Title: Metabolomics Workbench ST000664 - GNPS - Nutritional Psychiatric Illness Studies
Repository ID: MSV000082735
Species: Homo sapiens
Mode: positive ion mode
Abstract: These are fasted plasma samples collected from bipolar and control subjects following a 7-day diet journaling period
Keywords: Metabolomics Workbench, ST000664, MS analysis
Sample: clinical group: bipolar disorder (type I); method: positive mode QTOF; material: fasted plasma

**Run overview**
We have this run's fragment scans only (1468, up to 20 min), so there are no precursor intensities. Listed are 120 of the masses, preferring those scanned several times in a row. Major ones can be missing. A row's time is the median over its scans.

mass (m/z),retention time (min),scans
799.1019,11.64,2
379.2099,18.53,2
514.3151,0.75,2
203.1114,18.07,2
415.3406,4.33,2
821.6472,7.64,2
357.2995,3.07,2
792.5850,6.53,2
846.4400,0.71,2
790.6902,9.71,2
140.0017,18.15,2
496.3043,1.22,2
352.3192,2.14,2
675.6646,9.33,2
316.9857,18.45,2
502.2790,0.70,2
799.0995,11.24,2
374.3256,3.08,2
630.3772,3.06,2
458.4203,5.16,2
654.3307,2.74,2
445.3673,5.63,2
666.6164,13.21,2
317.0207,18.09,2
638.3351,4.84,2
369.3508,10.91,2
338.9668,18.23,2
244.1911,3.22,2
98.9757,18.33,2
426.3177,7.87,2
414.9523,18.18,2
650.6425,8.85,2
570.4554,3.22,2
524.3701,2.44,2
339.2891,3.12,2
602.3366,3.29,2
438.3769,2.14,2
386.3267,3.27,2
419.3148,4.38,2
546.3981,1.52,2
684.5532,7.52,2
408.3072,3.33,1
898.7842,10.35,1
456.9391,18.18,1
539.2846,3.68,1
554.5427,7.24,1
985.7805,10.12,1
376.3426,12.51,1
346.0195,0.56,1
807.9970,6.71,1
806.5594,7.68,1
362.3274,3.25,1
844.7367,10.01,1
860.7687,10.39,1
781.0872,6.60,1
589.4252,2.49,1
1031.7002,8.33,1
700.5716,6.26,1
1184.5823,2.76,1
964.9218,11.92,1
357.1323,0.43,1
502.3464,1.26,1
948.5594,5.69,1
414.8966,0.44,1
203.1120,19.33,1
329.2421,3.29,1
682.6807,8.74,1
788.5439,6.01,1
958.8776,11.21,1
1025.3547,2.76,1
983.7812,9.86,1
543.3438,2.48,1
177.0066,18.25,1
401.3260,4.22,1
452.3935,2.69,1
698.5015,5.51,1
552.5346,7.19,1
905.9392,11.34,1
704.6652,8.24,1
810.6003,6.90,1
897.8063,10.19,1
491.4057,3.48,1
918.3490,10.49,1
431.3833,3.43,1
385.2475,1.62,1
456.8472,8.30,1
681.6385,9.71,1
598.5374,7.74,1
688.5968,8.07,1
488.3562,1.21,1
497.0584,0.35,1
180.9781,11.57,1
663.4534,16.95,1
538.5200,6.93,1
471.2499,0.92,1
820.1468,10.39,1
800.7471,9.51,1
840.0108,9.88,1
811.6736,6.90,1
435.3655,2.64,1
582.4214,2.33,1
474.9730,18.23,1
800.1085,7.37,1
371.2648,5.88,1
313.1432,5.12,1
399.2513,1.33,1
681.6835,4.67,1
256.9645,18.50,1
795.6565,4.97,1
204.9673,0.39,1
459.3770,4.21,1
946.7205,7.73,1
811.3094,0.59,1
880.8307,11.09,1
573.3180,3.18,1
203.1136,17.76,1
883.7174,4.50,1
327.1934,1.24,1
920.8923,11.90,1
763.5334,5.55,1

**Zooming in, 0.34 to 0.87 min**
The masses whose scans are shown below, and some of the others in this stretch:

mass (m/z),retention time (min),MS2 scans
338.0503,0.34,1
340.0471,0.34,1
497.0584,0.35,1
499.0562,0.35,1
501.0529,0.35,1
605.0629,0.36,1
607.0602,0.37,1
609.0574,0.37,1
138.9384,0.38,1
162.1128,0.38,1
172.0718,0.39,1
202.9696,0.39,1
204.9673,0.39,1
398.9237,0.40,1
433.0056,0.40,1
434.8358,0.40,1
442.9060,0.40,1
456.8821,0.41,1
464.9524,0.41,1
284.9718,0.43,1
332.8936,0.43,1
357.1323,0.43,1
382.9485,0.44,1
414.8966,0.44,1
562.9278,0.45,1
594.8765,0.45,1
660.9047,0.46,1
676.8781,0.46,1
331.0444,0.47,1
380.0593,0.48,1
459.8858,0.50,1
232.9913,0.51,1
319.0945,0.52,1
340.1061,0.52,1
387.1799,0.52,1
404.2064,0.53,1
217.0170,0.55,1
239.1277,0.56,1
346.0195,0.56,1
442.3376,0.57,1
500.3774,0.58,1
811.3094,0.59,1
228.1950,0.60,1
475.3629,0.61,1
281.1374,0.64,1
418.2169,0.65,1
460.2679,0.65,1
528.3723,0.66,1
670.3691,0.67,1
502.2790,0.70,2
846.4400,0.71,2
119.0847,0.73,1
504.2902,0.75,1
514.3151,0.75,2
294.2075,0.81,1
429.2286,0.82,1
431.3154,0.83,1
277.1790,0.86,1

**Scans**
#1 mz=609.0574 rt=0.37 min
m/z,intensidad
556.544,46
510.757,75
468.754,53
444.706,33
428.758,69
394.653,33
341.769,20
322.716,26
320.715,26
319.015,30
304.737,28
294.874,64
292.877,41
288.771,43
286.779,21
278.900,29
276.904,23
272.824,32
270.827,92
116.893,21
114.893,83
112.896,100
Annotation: Likely inorganic or metal-containing ion. A better scan would help confirm this.

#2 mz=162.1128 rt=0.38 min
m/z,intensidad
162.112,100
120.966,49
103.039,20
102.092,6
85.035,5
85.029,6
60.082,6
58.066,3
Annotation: Composition C7H16NO3+; not identified further.

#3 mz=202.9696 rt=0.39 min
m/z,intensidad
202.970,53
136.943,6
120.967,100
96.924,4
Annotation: Likely salt cluster ion: C2H6O6PNa2+.

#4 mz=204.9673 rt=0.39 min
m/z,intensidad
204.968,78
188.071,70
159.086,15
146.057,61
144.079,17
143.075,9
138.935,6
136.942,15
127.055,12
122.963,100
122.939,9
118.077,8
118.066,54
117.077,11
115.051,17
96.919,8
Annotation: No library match. Formula: undetermined.

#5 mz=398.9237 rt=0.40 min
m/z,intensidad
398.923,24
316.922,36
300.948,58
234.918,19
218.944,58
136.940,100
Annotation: Likely inorganic or metal-containing ion.

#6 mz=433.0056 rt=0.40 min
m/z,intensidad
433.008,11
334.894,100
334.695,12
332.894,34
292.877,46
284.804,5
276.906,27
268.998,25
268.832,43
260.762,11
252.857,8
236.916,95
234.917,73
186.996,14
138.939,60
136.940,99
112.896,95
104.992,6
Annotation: Likely inorganic or metal-containing ion.

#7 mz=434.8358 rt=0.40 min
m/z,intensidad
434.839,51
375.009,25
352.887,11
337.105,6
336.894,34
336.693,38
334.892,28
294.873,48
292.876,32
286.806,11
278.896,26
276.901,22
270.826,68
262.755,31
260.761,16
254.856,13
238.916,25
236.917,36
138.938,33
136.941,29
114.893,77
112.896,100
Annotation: Likely inorganic or metal-containing ion.

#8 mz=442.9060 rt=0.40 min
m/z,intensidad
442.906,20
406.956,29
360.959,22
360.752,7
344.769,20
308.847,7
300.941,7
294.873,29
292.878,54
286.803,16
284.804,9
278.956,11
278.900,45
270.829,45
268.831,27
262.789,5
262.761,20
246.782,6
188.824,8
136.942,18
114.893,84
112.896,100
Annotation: Likely inorganic or metal-containing ion.

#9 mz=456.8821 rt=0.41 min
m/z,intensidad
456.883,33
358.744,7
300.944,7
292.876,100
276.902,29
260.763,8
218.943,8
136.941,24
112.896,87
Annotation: Likely inorganic or metal-containing ion.

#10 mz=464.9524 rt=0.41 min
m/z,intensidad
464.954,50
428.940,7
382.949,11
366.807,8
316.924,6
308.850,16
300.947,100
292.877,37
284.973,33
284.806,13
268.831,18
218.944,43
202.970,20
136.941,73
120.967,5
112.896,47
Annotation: Likely inorganic or metal-containing ion.

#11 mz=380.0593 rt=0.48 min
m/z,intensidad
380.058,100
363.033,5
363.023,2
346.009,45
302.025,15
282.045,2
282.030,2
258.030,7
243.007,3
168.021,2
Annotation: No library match. Formula: undetermined.

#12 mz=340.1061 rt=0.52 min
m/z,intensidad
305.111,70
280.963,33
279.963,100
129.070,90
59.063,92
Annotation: Best ion formula, uncertain: C12H22NO8S+. A better scan would help confirm this.

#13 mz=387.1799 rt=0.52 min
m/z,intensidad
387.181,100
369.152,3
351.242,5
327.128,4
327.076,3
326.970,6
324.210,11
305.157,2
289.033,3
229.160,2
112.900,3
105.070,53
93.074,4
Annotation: [M+H]+ of C22H26O6; best candidate, uncertain: Cc1ccc(C2OC3COC(c4ccc(C)cc4)OC3C(C(O)CO)O2)cc1. A better scan would help confirm this.
Chance of each structure for C22H26O6 [M+H]+: Cc1ccc(C2OC3COC(c4ccc(C)cc4)OC3C(C(O)CO)O2)cc1 0.56; Cc1ccc(COC2OC3COC(c4ccc(C)cc4)OC3C(O)C2O)cc1 0.04; something else 0.40
Peak formulas, by exact mass: 105.070 C8H9+; 229.160 C16H21O+; 305.157 C21H21O2+; 387.181 precursor

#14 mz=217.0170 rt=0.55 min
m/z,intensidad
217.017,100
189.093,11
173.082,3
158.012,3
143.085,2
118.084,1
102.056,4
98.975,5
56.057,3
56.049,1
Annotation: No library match. Formula: undetermined.

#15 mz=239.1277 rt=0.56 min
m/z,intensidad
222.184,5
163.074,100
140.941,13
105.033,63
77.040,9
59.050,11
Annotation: Composition C13H19O4+; not identified further. A better scan would help confirm this.

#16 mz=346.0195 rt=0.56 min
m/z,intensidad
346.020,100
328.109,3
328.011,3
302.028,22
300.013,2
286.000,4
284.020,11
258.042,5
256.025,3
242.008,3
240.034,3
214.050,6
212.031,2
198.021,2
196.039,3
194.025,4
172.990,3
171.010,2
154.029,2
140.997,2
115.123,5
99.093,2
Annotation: Likely metal adduct ion.

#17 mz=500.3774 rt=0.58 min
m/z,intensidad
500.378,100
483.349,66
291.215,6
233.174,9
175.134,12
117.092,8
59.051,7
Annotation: Composition C24H54NO9+; not identified further. A better scan would help confirm this.

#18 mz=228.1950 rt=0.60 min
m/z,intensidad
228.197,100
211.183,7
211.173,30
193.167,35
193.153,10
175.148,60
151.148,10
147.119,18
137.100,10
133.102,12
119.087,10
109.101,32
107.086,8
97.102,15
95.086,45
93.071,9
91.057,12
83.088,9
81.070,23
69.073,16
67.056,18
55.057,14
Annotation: Composition C13H26NO2+; not identified further. Class: Fatty Acyls. A better scan would help confirm this.
Peak formulas, by exact mass: 81.070 C6H9+; 93.071 C7H9+; 95.086 C7H11+; 97.102 C7H13+; 107.086 C8H11+; 109.101 C8H13+; 133.102 C10H13+; 151.148 C11H19+ (C2H7NO2 lost); 175.148 C13H19+ (2 H2O + NH3 lost); 228.197 precursor

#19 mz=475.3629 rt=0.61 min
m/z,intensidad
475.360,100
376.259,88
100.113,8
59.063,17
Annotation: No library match. Candidate ion formulas, none certain: C27H47N4O3+, score 0.10. By mass alone: 100.113 C6H14N+.

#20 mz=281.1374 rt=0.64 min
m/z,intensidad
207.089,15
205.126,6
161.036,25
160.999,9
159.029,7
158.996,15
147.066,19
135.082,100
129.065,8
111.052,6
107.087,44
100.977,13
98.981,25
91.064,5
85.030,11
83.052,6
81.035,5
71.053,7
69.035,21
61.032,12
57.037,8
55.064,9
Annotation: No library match. Formula: undetermined. Neutral losses: C6H10O4 to 135.082.

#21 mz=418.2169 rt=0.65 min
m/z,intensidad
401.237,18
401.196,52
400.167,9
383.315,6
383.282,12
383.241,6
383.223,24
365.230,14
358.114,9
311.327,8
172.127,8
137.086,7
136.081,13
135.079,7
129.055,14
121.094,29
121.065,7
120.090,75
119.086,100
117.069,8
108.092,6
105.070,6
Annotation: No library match. Formula: undetermined. By mass alone: 119.086 C9H11+, 105.070 C8H9+.

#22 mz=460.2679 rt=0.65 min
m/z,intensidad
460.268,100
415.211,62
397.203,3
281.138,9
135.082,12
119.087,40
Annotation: Best ion formula, uncertain: C26H38NO6+.
Peak formulas, by exact mass: 119.087 C9H11+; 135.082 C9H11O+; 281.138 C15H21O5+; 397.203 C24H29O5+; 415.211 C24H31O6+ (C2H7N lost); 460.268 precursor

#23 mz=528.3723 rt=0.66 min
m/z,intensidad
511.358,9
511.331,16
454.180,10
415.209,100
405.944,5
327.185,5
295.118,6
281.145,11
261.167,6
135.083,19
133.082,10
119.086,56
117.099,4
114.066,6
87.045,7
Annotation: Best ion formula, uncertain: C25H54NO10+. The call may need more than this one scan.

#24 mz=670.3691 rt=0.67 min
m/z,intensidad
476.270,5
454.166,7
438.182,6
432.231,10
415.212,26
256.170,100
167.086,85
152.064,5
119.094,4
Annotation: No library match. Candidate ion formulas, none certain: C34H57NO10P+, score 0.33.

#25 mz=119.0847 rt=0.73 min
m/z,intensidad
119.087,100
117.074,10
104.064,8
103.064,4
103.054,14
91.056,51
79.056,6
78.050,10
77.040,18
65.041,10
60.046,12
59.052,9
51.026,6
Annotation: Best ion formula, uncertain: C9H11+. Possibly formed in the source.

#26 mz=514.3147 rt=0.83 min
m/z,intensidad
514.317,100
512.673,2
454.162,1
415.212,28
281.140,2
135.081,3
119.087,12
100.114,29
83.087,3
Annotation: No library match. Formula: undetermined. By mass alone: 135.081 C9H11O+, 119.087 C9H11+.

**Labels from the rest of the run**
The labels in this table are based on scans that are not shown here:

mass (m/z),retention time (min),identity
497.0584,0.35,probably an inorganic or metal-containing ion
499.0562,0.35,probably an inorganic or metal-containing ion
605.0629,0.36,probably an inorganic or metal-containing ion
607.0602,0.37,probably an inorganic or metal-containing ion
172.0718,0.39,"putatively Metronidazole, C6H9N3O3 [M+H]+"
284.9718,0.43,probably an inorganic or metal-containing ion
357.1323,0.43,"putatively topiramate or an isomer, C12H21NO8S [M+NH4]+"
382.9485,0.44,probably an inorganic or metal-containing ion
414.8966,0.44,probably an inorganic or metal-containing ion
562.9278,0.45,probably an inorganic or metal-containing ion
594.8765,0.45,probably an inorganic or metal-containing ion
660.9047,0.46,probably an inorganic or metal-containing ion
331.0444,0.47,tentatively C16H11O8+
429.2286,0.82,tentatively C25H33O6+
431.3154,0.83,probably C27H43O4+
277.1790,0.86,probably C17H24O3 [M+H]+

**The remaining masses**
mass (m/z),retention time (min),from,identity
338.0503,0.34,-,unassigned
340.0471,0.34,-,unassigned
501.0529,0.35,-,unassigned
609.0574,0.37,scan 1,probably an inorganic or metal-containing ion
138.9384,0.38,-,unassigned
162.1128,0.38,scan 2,probably C7H16NO3+
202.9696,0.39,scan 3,probably a salt cluster ion
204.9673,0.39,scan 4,unassigned
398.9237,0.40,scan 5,probably an inorganic or metal-containing ion
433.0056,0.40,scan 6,probably an inorganic or metal-containing ion
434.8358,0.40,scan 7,probably an inorganic or metal-containing ion
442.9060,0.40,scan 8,probably an inorganic or metal-containing ion
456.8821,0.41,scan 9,probably an inorganic or metal-containing ion
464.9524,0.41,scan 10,probably an inorganic or metal-containing ion
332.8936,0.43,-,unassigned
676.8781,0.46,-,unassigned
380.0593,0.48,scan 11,unassigned
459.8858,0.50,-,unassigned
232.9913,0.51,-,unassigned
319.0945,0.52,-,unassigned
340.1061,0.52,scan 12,tentatively C12H22NO8S+
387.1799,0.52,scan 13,"tentatively Cc1ccc(C2OC3COC(c4ccc(C)cc4)OC3C(C(O)CO)O2)cc1, C22H26O6 [M+H]+"
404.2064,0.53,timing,probably [M+NH4]+ of the molecule that gives 387.1799 (C22H26O6)
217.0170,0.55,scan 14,unassigned
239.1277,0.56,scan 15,probably C13H19O4+
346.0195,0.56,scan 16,probably a metal adduct ion
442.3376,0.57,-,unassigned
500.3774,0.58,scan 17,probably C24H54NO9+
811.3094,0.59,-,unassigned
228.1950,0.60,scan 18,probably C13H26NO2+
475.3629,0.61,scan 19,unassigned
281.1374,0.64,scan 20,unassigned
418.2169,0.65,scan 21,unassigned
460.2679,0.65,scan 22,tentatively C26H38NO6+
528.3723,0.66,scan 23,tentatively C25H54NO10+
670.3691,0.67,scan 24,unassigned
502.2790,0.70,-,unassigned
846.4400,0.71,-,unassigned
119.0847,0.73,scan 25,tentatively C9H11+
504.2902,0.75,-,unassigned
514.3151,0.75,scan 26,unassigned
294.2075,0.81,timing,probably [M+NH4]+ of the molecule that gives 277.1790 (C17H24O3)

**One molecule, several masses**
- At 0.52 min, 2 masses probably come from one molecule, tentatively Cc1ccc(C2OC3COC(c4ccc(C)cc4)OC3C(C(O)CO)O2)cc1 (C22H26O6): 387.1799 [M+H]+ and 404.2064 [M+NH4]+.
- At 0.86 min, 2 masses probably come from one molecule, C17H24O3: 277.1790 [M+H]+ and 294.2075 [M+NH4]+.